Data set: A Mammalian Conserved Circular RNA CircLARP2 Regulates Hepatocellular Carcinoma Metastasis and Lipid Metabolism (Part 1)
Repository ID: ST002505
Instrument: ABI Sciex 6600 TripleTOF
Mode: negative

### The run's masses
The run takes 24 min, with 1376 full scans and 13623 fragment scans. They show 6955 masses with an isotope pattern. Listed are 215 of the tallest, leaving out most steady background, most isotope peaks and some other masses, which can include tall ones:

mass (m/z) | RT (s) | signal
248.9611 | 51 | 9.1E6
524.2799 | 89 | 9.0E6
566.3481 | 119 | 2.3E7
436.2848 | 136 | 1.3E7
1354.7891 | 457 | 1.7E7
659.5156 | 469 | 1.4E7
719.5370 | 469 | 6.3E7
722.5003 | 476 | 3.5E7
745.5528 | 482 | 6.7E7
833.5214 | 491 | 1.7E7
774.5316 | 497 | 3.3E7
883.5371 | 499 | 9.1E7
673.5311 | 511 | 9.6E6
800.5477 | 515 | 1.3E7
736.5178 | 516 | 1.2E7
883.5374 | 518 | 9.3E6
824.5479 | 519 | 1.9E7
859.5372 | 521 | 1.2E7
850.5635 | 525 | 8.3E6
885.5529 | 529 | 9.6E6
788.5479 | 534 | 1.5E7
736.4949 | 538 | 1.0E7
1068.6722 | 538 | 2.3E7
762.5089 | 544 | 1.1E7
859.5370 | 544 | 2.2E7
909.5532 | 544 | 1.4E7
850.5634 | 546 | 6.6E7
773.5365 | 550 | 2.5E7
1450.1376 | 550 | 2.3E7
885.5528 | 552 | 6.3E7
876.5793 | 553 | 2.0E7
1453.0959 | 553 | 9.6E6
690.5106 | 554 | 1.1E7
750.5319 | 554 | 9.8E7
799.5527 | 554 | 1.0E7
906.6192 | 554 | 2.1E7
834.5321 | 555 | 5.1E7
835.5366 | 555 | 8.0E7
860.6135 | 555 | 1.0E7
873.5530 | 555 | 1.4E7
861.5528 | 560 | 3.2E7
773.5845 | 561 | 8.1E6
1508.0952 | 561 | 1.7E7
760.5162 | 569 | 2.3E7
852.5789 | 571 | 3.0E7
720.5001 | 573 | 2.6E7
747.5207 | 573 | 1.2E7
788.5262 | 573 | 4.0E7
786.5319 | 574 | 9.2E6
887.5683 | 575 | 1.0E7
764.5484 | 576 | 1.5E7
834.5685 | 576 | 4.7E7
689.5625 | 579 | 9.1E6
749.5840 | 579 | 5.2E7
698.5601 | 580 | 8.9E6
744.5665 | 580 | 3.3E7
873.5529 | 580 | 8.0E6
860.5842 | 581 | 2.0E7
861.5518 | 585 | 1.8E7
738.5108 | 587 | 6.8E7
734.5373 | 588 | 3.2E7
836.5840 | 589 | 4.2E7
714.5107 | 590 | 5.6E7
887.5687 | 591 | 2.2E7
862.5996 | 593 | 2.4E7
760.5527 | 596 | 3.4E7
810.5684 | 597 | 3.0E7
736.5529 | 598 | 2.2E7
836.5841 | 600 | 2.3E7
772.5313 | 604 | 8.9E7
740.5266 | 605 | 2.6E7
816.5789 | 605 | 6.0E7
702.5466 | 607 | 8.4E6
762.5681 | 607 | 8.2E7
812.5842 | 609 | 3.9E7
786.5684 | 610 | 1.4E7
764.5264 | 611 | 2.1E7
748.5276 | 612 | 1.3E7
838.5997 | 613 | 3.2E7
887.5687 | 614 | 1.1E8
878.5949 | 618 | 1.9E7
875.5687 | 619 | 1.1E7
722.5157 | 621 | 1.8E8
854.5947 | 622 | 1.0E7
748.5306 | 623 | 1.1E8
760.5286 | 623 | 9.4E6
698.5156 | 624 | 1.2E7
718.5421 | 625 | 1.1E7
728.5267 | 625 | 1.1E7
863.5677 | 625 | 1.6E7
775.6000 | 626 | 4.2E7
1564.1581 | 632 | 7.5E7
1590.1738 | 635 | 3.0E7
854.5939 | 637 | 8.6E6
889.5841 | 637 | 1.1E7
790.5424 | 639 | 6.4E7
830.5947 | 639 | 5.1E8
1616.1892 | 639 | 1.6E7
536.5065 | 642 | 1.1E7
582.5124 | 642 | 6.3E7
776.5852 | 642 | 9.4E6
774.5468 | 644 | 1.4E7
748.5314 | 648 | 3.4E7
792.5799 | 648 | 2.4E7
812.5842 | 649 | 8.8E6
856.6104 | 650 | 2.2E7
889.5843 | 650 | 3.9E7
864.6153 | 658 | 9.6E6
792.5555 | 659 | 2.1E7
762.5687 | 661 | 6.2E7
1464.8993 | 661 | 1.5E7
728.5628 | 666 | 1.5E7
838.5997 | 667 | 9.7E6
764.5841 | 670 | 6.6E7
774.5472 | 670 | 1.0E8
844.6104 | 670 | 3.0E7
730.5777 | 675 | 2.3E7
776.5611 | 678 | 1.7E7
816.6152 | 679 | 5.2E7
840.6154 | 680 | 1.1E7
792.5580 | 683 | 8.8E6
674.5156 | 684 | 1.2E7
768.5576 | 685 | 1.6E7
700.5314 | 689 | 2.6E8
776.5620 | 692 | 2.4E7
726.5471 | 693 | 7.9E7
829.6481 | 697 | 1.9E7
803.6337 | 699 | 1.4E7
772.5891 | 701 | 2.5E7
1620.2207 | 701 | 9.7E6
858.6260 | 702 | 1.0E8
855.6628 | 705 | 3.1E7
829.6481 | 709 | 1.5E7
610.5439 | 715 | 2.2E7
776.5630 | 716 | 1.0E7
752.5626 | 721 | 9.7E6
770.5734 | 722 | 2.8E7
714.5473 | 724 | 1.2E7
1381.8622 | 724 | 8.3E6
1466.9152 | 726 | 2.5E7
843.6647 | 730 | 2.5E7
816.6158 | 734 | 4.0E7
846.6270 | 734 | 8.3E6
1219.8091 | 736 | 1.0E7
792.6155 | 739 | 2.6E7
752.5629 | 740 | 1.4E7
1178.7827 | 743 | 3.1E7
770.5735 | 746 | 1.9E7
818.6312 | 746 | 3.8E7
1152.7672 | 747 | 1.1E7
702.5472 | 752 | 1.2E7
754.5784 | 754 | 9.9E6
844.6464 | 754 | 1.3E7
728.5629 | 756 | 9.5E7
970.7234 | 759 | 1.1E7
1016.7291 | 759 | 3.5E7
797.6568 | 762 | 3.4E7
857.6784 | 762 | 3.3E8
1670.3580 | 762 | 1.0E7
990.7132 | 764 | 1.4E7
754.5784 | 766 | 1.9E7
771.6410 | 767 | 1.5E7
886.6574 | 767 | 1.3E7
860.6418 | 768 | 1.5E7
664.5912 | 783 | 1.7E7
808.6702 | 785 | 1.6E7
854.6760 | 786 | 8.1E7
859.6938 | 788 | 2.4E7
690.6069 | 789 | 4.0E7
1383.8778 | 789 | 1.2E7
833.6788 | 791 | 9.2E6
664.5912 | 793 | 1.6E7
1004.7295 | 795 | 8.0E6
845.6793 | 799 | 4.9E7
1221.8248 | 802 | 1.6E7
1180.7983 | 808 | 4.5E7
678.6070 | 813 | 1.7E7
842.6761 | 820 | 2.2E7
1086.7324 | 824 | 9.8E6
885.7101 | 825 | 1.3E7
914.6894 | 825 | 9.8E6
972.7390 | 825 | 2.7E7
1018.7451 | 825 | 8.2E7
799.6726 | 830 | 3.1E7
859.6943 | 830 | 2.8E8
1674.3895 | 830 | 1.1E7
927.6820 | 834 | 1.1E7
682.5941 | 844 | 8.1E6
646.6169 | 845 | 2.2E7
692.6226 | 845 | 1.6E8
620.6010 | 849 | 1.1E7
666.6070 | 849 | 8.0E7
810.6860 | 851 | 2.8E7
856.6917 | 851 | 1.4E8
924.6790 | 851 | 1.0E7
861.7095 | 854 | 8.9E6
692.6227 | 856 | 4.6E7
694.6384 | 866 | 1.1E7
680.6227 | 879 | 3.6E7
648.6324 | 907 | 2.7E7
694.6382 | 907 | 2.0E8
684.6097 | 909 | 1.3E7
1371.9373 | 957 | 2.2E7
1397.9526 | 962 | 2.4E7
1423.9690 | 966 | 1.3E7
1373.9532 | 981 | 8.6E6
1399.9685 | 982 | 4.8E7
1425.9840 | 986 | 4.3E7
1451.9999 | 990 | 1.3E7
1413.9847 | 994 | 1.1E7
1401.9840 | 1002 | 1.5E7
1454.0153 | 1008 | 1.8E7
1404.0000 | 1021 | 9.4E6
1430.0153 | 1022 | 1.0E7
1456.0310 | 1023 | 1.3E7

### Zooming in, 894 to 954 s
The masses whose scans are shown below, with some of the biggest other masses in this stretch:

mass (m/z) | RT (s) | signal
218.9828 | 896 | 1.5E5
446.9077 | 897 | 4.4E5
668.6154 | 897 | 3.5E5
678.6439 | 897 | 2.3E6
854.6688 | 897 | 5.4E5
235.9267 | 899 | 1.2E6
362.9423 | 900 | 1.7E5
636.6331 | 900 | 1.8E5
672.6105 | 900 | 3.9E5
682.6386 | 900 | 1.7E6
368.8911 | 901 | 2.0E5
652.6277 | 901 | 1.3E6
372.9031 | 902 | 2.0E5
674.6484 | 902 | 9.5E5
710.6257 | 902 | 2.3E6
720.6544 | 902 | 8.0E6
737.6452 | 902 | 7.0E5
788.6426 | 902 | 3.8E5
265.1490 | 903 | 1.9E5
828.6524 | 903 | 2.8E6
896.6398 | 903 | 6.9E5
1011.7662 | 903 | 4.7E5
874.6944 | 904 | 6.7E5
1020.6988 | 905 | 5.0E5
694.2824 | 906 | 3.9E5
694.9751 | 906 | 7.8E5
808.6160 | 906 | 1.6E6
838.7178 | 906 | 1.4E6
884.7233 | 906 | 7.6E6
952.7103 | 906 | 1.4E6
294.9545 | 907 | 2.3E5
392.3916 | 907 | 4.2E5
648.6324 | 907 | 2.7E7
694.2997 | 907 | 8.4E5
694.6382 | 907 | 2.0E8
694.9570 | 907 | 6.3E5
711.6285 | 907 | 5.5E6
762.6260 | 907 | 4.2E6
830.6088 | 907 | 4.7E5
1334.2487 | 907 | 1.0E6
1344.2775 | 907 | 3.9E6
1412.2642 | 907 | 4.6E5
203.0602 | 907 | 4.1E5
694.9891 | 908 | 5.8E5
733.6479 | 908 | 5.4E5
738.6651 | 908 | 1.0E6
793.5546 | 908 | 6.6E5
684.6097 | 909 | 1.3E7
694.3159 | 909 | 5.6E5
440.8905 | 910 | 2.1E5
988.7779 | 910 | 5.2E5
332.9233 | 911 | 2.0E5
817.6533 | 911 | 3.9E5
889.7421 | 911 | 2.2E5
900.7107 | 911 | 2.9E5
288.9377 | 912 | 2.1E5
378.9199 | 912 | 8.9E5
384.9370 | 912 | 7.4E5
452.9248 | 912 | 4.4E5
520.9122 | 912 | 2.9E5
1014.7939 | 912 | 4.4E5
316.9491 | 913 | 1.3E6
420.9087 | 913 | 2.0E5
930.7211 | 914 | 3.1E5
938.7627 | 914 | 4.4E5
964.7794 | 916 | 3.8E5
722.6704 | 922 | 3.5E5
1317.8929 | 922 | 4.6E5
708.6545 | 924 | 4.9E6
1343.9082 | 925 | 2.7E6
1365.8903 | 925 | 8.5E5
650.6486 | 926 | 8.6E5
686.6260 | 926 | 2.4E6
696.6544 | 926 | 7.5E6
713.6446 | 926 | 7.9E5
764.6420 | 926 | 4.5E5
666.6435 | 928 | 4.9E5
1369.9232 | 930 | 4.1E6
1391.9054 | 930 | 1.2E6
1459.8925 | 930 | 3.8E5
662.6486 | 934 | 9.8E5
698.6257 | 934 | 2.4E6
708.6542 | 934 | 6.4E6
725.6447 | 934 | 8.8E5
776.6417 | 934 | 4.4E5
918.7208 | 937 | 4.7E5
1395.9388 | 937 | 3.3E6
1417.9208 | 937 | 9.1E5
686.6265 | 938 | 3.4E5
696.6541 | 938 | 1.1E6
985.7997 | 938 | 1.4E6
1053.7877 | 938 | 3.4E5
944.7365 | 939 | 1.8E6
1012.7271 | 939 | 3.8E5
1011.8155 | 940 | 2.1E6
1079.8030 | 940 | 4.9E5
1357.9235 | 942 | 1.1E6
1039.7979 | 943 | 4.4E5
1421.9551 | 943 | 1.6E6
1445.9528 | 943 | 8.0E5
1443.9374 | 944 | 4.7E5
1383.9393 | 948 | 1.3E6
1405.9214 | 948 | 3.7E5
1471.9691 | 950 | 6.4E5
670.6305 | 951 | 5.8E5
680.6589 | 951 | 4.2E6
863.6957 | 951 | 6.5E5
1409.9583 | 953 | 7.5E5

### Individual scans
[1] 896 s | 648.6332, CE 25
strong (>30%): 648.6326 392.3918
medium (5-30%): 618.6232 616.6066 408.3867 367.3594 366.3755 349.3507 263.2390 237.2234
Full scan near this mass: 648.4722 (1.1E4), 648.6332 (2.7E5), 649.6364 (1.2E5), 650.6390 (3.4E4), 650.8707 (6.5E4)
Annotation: Tentative: Cer 42:1;O2 (C42H83NO3, [M-H]-).
Assigned peaks:
237.2234 C16H29O-
263.2390 C18H31O-
366.3755 C24H48NO-
367.3594 C24H47O2-
392.3918 C26H50NO-
408.3867 C26H50NO2-
648.6326 C42H82NO3- (precursor)

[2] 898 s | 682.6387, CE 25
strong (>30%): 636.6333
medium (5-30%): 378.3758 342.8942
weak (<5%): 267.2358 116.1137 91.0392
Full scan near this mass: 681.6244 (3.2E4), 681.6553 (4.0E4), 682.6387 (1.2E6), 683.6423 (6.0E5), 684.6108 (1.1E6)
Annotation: Composition C42H84NO5-; not identified further. Estimated probability 0.97. Class: Sphingolipids.
Assigned peaks:
378.3758 C25H48NO-
636.6333 C41H82NO3- loss of CH2O2

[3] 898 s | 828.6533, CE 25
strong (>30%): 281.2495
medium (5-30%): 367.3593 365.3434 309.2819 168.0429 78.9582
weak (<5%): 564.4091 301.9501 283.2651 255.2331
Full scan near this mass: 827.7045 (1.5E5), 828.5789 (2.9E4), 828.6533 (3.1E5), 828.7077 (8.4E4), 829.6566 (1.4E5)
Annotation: Composition C47H91NO8P-; not identified further. Estimated probability 0.99. Class: Glycerophospholipids.
Assigned peaks:
168.0429 C4H11NO4P-
281.2495 C18H33O2-
309.2819 C20H37O2-
365.3434 C24H45O2-
367.3593 C24H47O2-

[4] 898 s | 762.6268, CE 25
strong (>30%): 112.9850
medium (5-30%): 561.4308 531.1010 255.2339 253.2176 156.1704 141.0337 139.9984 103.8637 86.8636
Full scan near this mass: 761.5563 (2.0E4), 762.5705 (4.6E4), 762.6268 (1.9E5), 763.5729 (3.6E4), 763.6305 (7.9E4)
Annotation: Comes out with scan 1, and the two masses fit one molecule, C42H83NO3, as [M-H]- there and [M+CF3COO]- here. From this scan alone: Composition C44H85NNaO7-; not identified further. Another ion of the same compound would help confirm this. Estimated probability 0.94.
Assigned peaks:
112.9850 C2H2NaO4-
253.2176 C16H29O2-
255.2339 C16H31O2-

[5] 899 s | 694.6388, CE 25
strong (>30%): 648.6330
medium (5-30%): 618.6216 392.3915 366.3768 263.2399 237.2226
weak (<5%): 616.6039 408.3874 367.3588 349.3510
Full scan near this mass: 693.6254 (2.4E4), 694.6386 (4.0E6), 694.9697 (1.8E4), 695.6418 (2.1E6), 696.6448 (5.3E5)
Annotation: Appears at about the same time as scan 1, and the two masses fit one molecule, C42H83NO3, as [M-H]- there and [M+HCOO]- here. So this ion is probably C43H84NO5-.
Assigned peaks:
237.2226 C16H29O-
392.3915 C26H50NO-
618.6216 C41H80NO2- loss of C2H4O3
648.6330 C42H82NO3- loss of CH2O2

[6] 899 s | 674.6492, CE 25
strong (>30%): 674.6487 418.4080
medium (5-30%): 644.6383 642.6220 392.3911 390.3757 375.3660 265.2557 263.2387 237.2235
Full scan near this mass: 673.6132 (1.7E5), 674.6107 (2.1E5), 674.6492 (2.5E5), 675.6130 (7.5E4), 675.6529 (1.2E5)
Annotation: Composition C44H84NO3-; not identified further. Estimated probability 0.99. Class: Sphingolipids.
Assigned peaks:
237.2235 C16H29O-
263.2387 C18H31O-
390.3757 C26H48NO-
392.3911 C26H50NO-
418.4080 C28H52NO-
642.6220 C43H80NO2- loss of CH4O
644.6383 C43H82NO2- loss of CH2O
674.6487 C44H84NO3- (precursor)

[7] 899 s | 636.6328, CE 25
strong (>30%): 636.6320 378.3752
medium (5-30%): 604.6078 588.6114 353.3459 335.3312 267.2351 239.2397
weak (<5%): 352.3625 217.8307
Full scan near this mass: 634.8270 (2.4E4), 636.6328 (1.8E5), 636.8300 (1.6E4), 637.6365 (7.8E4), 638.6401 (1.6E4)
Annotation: Appears at about the same time as scan 2, and together they fit one molecule, C41H83NO3, as [M+HCOO]- there and [M-H]- here. The ion is then C41H82NO3-.

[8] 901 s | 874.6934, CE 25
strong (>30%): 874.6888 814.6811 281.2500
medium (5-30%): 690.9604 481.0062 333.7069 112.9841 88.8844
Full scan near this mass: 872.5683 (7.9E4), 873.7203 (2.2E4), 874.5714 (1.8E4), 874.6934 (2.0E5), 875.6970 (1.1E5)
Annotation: Tentatively the lipid PC O-40:1 (C48H96NO7P, [M+HCOO]-).

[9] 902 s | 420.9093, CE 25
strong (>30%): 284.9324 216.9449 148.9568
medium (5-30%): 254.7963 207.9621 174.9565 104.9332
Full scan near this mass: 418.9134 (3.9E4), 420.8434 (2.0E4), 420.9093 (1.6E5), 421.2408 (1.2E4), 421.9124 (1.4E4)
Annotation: Reads as inorganic or metal-containing ion. Estimated probability 0.80.

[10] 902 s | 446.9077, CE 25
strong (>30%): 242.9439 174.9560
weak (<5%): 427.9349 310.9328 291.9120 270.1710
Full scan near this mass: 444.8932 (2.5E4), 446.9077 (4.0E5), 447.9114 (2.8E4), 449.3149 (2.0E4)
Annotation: Reads as inorganic or metal-containing ion. Estimated probability 0.80.

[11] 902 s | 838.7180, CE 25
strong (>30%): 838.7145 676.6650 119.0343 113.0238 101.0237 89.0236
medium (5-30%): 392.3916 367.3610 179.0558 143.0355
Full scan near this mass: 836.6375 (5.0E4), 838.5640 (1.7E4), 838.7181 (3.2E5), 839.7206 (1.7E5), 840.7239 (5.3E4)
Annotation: C50H96NO8-; most likely C50H97NO8 as [M-H]-. No structure assigned.

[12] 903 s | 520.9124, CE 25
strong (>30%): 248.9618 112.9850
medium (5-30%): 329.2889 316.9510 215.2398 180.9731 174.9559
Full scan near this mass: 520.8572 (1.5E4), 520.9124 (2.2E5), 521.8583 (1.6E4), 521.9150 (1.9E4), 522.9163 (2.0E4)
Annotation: Reads as inorganic or metal-containing ion. Estimated probability 0.80.

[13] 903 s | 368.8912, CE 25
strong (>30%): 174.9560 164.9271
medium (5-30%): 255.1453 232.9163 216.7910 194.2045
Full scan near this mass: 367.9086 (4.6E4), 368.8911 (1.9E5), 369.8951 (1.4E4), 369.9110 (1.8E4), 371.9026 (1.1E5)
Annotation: Reads as inorganic or metal-containing ion. Estimated probability 0.80.

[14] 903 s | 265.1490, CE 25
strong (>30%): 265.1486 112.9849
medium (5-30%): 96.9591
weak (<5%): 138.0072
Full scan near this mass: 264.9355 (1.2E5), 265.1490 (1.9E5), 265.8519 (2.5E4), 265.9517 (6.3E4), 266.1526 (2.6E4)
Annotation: Tentative composition C12H25O4S-. This scan alone may not settle the call.

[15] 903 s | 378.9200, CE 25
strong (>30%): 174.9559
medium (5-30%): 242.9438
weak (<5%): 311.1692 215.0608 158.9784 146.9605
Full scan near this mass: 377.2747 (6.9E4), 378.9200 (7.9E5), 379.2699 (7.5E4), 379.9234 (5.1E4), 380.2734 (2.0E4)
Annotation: Reads as inorganic or metal-containing ion. Estimated probability 0.80.

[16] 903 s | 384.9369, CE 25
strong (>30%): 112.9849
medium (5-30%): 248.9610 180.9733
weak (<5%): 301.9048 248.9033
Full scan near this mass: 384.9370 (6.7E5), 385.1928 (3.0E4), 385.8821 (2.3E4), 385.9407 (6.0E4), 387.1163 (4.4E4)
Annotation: Probably not a sample metabolite as such: salt cluster ion, C6O6F9Na2-. Estimated probability 0.96.

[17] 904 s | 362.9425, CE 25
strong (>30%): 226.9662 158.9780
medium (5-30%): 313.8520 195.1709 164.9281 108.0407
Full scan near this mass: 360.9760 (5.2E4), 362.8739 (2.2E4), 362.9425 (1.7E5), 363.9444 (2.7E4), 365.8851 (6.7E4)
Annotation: Reads as inorganic or metal-containing ion. Estimated probability 0.80.

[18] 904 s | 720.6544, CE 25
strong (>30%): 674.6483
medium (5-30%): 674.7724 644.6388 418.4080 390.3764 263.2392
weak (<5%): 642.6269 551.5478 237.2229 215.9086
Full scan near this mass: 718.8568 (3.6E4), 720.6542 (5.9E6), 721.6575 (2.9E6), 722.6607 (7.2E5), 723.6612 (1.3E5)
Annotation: Elutes with scan 6, and the two masses fit one molecule, C44H85NO3, as [M-H]- there and [M+HCOO]- here. The ion is then C45H86NO5-.
Assigned peaks:
263.2392 C18H31O-
390.3764 C26H48NO-
644.6388 C43H82NO2- loss of C2H4O3
674.6483 C44H84NO3- loss of CH2O2

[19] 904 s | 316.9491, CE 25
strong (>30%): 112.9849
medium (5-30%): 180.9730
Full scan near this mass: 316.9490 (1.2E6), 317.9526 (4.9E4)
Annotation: Probably not a sample metabolite as such: salt cluster ion, C5HO6F6Na2-. Estimated probability 0.95.

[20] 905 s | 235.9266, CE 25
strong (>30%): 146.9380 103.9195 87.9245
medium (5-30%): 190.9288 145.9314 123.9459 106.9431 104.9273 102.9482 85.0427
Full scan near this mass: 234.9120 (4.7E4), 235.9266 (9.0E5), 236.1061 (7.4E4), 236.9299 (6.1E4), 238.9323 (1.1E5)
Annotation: Reads as inorganic or metal-containing ion. Estimated probability 0.80.

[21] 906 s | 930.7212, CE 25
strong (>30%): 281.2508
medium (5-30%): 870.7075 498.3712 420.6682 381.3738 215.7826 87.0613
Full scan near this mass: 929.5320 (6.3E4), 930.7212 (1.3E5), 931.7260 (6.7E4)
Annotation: Composition C52H101NO10P-; not identified further.

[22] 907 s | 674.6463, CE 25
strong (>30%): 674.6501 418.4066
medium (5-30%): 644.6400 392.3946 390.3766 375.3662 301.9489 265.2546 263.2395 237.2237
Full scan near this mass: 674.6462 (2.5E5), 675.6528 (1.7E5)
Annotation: C44H84NO3-; most likely C44H85NO3 as [M-H]-. No structure assigned.

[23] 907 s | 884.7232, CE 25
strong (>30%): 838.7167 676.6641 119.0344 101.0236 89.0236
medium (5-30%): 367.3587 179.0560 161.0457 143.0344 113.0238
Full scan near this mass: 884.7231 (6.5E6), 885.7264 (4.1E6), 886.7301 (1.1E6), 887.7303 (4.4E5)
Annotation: Comes out with scan 11, and the two masses fit one molecule, C50H97NO8, as [M-H]- there and [M+HCOO]- here. The ion is then C51H98NO10-.
Assigned peaks:
113.0238 C5H5O3-
119.0344 C4H7O4-
161.0457 C6H9O5-
179.0560 C6H11O6-
367.3587 C24H47O2-
676.6641 C44H86NO3-
838.7167 C50H96NO8- loss of CH2O2

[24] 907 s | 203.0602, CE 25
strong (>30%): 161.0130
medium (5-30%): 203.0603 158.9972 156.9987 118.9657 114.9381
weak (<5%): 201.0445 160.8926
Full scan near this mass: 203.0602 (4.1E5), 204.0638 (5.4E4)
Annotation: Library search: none. Tentative formulas, best first: C8H12ClN2O2- 0.19. Neutral losses: C3H6 to 161.0130.

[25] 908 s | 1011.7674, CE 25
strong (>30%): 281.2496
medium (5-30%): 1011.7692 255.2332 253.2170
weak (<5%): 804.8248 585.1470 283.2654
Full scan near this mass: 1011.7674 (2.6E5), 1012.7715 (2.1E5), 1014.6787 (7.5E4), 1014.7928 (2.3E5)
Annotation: C58H108O11P-; most likely C58H109O11P as [M-H]-. No structure assigned. Estimated probability 0.88. Class: Glycerophospholipids.
Assigned peaks:
255.2332 C16H31O2-
281.2496 C18H33O2-
1011.7692 C58H108O11P- (precursor)
Chance of each structure for C58H109O11P [M-H]-:
CCCCCCCCC=CCCCCCCCC(=O)OCC(COP(=O)(O)OCC(CO)OC(=O)CCCCCCCCCCCCCCC)OC(=O)CCCCCCCC=CCCCCCCCC: 0.14
CCCCCCC=CCCCCCCCC(=O)OCC(COP(=O)(O)OCC(CO)OC(=O)CCCCCCCCCCCCCCCCC)OC(=O)CCCCCCCC=CCCCCCCCC: 0.09
CCCCCCCCC=CCCCCCCCC(=O)OCC(COP(=O)(O)OCC(O)COC(=O)CCCCCCCCCCCCCCC)OC(=O)CCCCCCCC=CCCCCCCCC: 0.06
none of these: 0.71

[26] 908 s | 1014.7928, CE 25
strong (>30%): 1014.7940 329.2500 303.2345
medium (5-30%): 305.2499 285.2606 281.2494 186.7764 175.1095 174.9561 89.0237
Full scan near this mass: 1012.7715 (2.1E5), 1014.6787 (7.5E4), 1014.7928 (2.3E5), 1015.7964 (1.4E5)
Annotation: Tentative composition C61H109NO8P-. Estimated probability 0.60.
Assigned peaks:
89.0237 C3H5O3-
281.2494 C18H33O2-
285.2606 C21H33-
303.2345 C20H31O2-
305.2499 C20H33O2-
329.2500 C22H33O2-
1014.7940 C61H109NO8P- (precursor)
Chance of each structure for C61H110NO8P [M-H]-:
CCC=CCC=CCC=CCC=CCC=CCCCCCC(=O)OC(COC=CCCCCCCCCCCCCCC)COP(=O)(O)OCCNC(=O)CCCCCCCCCCCCCCCCC: 0.12
CCC=CCC=CCC=CCC=CCC=CCCCCCC(=O)OC(COC=CCCCCCCCCCCCCCCCCCCCCCC)COP(=O)(O)OCCNC(=O)CCCCCCCCC: 0.04
CCC=CCC=CCC=CCC=CCC=CCCCCCC(=O)OC(COC=CCCCCCCCCCCCCCCCC)COP(=O)(O)OCCNC(=O)CCCCCCCCCCCCCCC: 0.04
CCC=CCC=CCC=CCC=CCC=CCCCCCC(=O)OC(COC=CCCCCCCCCCCCCCCCCCC)COP(=O)(O)OCCNC(=O)CCCCCCCCCCCCC: 0.03
CCC=CCC=CCC=CCC=CCC=CCCCCCC(=O)OC(COC=CCCCCCCCCCCCCCCCCCCCCCCCCCC)COP(=O)(O)OCCNC(=O)CCCCC: 0.03
none of these: 0.74

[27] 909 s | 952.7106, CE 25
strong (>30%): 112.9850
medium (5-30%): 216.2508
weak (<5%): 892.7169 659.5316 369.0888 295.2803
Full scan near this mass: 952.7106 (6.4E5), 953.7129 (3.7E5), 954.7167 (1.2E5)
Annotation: Comes out with scan 11, and the two masses fit one molecule, C50H97NO8, as [M-H]- there and [M+CF3COO]- here. Going by this scan only: Composition C52H99NNaO12-; not identified further. Another ion of the same compound would help confirm this. Estimated probability 0.91.
Assigned peaks:
112.9850 C2H2NaO4-

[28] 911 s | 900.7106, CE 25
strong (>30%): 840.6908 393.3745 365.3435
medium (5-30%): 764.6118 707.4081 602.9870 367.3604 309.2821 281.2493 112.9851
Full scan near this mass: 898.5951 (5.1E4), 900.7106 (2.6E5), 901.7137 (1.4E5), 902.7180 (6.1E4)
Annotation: C51H99NO9P-; most likely C50H98NO7P as [M+HCOO]-. No structure assigned. Estimated probability 0.95. Class: Glycerophospholipids.
Assigned peaks:
281.2493 C18H33O2-
365.3435 C24H45O2-
393.3745 C26H49O2-
764.6118 C46H85O6P-•

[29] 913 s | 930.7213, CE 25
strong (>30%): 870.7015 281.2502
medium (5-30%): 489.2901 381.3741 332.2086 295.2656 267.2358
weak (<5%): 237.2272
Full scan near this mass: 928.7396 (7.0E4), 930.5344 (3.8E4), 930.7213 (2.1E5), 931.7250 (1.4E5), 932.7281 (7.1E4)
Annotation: Lipid: PC 18:1_25:0 (C51H100NO8P, [M+HCOO]-).
Assigned peaks:
281.2502 C18H33O2-
295.2656 C19H35O2-
332.2086 C16H30NO6-
381.3741 C25H49O2-

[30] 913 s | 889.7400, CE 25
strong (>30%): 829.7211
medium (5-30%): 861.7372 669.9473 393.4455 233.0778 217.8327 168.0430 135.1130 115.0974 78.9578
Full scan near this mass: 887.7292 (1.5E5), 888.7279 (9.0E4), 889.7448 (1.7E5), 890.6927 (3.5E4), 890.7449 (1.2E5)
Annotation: [M+HCOO]- of SM 44:0;O2, C49H101N2O6P (rule-based lipid annotation).
Assigned peaks:
168.0430 C4H11NO4P-
829.7211 C48H98N2O6P- loss of C2H4O2

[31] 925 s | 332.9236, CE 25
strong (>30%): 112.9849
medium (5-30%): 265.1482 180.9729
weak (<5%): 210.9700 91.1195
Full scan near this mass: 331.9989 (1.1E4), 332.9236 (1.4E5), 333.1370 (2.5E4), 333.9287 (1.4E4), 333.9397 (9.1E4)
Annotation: Reads as inorganic or metal-containing ion. This scan alone may not settle the call. Estimated probability 0.78.

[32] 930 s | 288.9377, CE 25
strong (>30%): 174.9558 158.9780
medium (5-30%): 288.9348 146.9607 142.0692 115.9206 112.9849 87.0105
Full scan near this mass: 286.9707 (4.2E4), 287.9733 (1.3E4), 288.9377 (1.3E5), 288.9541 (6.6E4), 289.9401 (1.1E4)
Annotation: Reads as inorganic or metal-containing ion. Estimated probability 0.80.

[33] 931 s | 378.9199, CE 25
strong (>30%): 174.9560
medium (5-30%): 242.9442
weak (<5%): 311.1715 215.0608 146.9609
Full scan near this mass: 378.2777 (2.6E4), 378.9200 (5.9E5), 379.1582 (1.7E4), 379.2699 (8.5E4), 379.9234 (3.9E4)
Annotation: Reads as inorganic or metal-containing ion. Estimated probability 0.80.

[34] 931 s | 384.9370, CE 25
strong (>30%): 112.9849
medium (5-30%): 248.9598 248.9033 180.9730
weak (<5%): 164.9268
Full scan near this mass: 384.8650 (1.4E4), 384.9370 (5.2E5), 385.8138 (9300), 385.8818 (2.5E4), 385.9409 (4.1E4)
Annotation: Probably not a sample metabolite as such: salt cluster ion, C6O6F9Na2-. Estimated probability 0.96.

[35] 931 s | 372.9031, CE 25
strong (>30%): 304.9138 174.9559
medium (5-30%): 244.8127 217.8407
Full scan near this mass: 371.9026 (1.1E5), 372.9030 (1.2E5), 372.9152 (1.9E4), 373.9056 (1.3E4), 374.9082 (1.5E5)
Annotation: Reads as inorganic or metal-containing ion. Estimated probability 0.65.

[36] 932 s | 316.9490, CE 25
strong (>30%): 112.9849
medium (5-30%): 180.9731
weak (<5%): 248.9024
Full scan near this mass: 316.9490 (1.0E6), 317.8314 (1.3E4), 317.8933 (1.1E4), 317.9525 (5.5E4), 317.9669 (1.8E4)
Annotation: Reads as inorganic or metal-containing ion. Estimated probability 0.80.

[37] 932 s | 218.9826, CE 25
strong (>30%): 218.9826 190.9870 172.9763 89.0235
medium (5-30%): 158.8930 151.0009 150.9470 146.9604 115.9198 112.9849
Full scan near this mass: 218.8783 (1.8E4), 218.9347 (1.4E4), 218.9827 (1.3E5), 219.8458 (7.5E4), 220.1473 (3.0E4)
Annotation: Reads as inorganic or metal-containing ion. Estimated probability 0.80.

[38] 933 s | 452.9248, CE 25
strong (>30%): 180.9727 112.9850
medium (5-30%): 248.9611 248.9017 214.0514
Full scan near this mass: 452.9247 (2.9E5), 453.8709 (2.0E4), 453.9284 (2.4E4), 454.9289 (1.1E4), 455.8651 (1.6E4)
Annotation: Reads as inorganic or metal-containing ion. Estimated probability 0.80.

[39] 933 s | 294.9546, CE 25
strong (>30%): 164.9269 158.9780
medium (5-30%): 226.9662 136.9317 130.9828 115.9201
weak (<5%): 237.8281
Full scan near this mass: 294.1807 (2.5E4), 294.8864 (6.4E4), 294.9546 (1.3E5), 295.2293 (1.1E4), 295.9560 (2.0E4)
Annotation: Reads as inorganic or metal-containing ion. Estimated probability 0.80.

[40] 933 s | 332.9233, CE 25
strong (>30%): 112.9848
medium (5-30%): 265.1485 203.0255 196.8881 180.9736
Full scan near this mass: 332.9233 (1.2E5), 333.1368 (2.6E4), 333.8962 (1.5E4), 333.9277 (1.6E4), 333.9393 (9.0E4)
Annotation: Reads as inorganic or metal-containing ion. This scan alone may not settle the call. Estimated probability 0.78.

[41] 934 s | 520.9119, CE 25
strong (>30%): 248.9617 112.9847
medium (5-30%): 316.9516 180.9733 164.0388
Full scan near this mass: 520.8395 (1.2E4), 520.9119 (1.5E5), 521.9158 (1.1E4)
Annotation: Reads as inorganic or metal-containing ion. Estimated probability 0.80.

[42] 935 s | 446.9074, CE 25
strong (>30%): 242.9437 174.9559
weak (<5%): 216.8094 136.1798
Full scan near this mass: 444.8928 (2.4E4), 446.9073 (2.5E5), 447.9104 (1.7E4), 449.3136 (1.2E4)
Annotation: Reads as inorganic or metal-containing ion. This scan alone may not settle the call. Estimated probability 0.78.

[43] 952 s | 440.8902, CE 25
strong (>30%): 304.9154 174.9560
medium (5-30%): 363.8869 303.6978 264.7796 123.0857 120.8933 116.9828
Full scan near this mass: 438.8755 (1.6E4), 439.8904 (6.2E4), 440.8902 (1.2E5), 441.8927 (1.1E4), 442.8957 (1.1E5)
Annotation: Reads as inorganic or metal-containing ion. Estimated probability 0.65.

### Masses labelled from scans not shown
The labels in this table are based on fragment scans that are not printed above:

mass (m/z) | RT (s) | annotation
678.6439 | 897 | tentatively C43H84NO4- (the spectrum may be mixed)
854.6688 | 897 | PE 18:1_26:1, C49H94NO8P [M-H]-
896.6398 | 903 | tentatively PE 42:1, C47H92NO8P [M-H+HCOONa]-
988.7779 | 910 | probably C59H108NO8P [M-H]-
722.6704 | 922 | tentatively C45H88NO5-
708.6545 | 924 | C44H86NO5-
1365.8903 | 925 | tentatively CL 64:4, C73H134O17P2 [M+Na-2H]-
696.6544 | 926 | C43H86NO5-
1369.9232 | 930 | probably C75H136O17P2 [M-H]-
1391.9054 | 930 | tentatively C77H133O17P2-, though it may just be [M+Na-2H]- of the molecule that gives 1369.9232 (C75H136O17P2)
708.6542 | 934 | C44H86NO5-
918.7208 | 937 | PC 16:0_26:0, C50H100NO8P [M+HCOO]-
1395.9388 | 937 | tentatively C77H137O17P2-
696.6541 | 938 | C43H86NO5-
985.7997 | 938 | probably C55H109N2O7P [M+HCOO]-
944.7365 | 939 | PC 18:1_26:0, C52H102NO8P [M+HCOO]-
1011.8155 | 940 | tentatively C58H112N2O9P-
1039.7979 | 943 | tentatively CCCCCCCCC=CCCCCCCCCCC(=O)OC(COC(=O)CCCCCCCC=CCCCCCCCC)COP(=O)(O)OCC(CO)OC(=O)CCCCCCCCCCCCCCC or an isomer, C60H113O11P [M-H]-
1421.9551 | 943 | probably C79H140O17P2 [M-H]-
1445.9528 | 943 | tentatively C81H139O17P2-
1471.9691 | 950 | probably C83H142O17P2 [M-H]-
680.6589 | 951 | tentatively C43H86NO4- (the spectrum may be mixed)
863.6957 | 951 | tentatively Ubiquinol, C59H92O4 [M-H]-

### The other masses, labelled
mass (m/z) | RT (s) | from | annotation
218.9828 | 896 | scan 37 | probably an inorganic or metal-containing ion
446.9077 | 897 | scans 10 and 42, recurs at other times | probably an inorganic or metal-containing ion (perhaps background, or a peak's tail)
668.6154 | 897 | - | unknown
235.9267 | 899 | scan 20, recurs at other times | probably an inorganic or metal-containing ion (perhaps background, or a peak's tail)
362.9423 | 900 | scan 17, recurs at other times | probably an inorganic or metal-containing ion (perhaps background, or a peak's tail)
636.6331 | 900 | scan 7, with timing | probably [M-H]- of the molecule that gives 682.6386 (C41H83NO3)
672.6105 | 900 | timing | probably [M+Cl]- of the molecule that gives 682.6386 (C41H83NO3)
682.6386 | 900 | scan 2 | C42H84NO5-, which with 636.6331 and 672.6105 fits [M+HCOO]- of C41H83NO3
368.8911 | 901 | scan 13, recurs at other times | probably an inorganic or metal-containing ion (perhaps background, or a peak's tail)
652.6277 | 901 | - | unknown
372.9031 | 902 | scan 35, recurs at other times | probably an inorganic or metal-containing ion (perhaps background, or a peak's tail)
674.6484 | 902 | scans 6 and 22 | probably C44H85NO3 [M-H]-
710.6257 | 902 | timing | probably [M+Cl]- of the molecule that gives 674.6484 (C44H85NO3)
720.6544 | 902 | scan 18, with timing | probably [M+HCOO]- of the molecule that gives 674.6484 (C44H85NO3)
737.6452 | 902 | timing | probably [M+NO3]- of the molecule that gives 674.6484 (C44H85NO3)
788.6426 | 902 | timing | probably [M+CF3COO]- of the molecule that gives 674.6484 (C44H85NO3)
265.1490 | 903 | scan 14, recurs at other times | tentatively C12H25O4S- (perhaps background, or a peak's tail)
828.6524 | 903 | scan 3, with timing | probably [M-H]- of the molecule that gives 896.6398 (tentatively PE 42:1)
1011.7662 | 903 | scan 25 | probably C58H109O11P [M-H]-
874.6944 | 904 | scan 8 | tentatively PC O-40:1, C48H96NO7P [M+HCOO]-
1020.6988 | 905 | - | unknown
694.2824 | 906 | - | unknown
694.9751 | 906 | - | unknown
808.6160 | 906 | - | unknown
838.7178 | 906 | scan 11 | probably C50H97NO8 [M-H]-
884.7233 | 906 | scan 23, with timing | probably [M+HCOO]- of the molecule that gives 838.7178 (C50H97NO8)
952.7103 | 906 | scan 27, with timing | probably C52H99NNaO12-, though it may just be [M+CF3COO]- of the molecule that gives 838.7178 (C50H97NO8)
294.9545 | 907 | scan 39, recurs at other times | probably an inorganic or metal-containing ion (perhaps background, or a peak's tail)
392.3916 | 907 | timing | probably an in-source fragment of the molecule that gives 648.6324 (tentatively Cer 42:1;O2 or an isomer)
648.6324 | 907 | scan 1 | tentatively Cer 42:1;O2 or an isomer, C42H83NO3 [M-H]-
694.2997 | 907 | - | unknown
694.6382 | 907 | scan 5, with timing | probably [M+HCOO]- of the molecule that gives 648.6324 (tentatively Cer 42:1;O2 or an isomer)
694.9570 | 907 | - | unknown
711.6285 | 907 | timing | probably [M+NO3]- of the molecule that gives 648.6324 (tentatively Cer 42:1;O2 or an isomer)
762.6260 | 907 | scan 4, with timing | probably C44H85NNaO7-, though it may just be [M+CF3COO]- of the molecule that gives 648.6324 (tentatively Cer 42:1;O2 or an isomer)
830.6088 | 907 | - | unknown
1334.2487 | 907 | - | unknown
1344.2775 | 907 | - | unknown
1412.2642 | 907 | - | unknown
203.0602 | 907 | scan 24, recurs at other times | unknown (perhaps background, or a peak's tail)
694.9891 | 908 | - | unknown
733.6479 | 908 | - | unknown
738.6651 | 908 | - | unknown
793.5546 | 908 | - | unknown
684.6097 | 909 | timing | probably [M+Cl]- of the molecule that gives 648.6324 (tentatively Cer 42:1;O2 or an isomer)
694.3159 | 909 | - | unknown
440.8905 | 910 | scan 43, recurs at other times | probably an inorganic or metal-containing ion (perhaps background, or a peak's tail)
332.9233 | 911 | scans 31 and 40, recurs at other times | probably an inorganic or metal-containing ion (perhaps background, or a peak's tail)
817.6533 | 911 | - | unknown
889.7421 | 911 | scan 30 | SM 44:0;O2, C49H101N2O6P [M+HCOO]-
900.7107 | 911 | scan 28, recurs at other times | probably C50H98NO7P [M+HCOO]- (perhaps background, or a peak's tail)
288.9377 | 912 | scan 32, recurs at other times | probably an inorganic or metal-containing ion (perhaps background, or a peak's tail)
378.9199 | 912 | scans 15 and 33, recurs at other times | probably an inorganic or metal-containing ion (perhaps background, or a peak's tail)
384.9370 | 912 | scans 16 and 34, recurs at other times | probably a salt cluster ion (perhaps background, or a peak's tail)
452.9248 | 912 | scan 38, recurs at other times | probably an inorganic or metal-containing ion (perhaps background, or a peak's tail)
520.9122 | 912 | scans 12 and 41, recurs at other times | probably an inorganic or metal-containing ion (perhaps background, or a peak's tail)
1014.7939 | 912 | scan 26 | tentatively C61H109NO8P-
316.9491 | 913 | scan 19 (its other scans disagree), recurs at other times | probably a salt cluster ion (perhaps background, or a peak's tail)
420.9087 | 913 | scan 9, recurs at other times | probably an inorganic or metal-containing ion (perhaps background, or a peak's tail)
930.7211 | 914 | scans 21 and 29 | PC 18:1_25:0, C51H100NO8P [M+HCOO]-
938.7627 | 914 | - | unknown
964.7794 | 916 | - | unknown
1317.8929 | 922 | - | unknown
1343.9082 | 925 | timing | probably [M-H]- of the molecule that gives 1365.8903 (tentatively CL 64:4)
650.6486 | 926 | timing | probably [M-H]- of the molecule that gives 696.6544 (C42H85NO3)
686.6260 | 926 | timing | probably [M+Cl]- of the molecule that gives 696.6544 (C42H85NO3)
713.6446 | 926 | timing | probably [M+NO3]- of the molecule that gives 696.6544 (C42H85NO3)
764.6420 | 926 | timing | probably [M+HCOO+HCOONa]- of the molecule that gives 696.6544 (C42H85NO3)
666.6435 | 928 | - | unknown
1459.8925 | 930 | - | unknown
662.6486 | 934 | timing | probably [M-H]- of the molecule that gives 708.6542 (C43H85NO3)
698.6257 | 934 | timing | probably [M+Cl]- of the molecule that gives 708.6542 (C43H85NO3)
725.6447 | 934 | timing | probably [M+NO3]- of the molecule that gives 708.6542 (C43H85NO3)
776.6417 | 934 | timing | probably [M+HCOO+HCOONa]- of the molecule that gives 708.6542 (C43H85NO3)
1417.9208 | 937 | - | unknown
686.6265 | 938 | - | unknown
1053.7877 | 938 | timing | probably [M+HCOO+HCOONa]- of the molecule that gives 985.7997 (C55H109N2O7P)
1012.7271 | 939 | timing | probably [M+HCOO+HCOONa]- of the molecule that gives 944.7365 (PC 18:1_26:0)
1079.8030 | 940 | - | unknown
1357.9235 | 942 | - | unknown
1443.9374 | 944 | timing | probably [M+Na-2H]- of the molecule that gives 1421.9551 (C79H140O17P2)
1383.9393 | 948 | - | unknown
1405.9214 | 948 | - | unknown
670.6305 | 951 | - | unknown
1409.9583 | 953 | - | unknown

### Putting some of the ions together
- At 900 s, 3 masses probably come from one molecule, C41H83NO3: 682.6386 [M+HCOO]-, 636.6331 [M-H]- and 672.6105 [M+Cl]-.
- At 902 s, 5 masses probably come from one molecule, C44H85NO3: 674.6484 [M-H]-, 720.6544 [M+HCOO]-, 710.6257 [M+Cl]-, 737.6452 [M+NO3]- and 788.6426 [M+CF3COO]-.
- At 903 s, 2 masses probably come from one molecule, tentatively PE 42:1 (C47H92NO8P): 896.6398 [M-H+HCOONa]- and 828.6524 [M-H]-.
- At 906 s, 2 masses probably come from one molecule, C50H97NO8: 838.7178 [M-H]- and 884.7233 [M+HCOO]-.
- At 907 s, 5 masses probably come from one molecule, tentatively Cer 42:1;O2 or an isomer (C42H83NO3): 648.6324 [M-H]-, 694.6382 [M+HCOO]-, 684.6097 [M+Cl]-, 711.6285 [M+NO3]- and 392.3916 fragment.
- At 925 s, 2 masses probably come from one molecule, tentatively CL 64:4 (C73H134O17P2): 1365.8903 [M+Na-2H]- and 1343.9082 [M-H]-.
- At 926 s, 5 masses probably come from one molecule, C42H85NO3: 696.6544 [M+HCOO]-, 650.6486 [M-H]-, 686.6260 [M+Cl]-, 713.6446 [M+NO3]- and 764.6420 [M+HCOO+HCOONa]-.
- At 934 s, 5 masses probably come from one molecule, C43H85NO3: 708.6542 [M+HCOO]-, 662.6486 [M-H]-, 698.6257 [M+Cl]-, 725.6447 [M+NO3]- and 776.6417 [M+HCOO+HCOONa]-.
- At 938 s, 2 masses probably come from one molecule, C55H109N2O7P: 985.7997 [M+HCOO]- and 1053.7877 [M+HCOO+HCOONa]-.
- At 939 s, 2 masses probably come from one molecule, PC 18:1_26:0 (C52H102NO8P): 944.7365 [M+HCOO]- and 1012.7271 [M+HCOO+HCOONa]-.
- At 943 s, 2 masses probably come from one molecule, C79H140O17P2: 1421.9551 [M-H]- and 1443.9374 [M+Na-2H]-.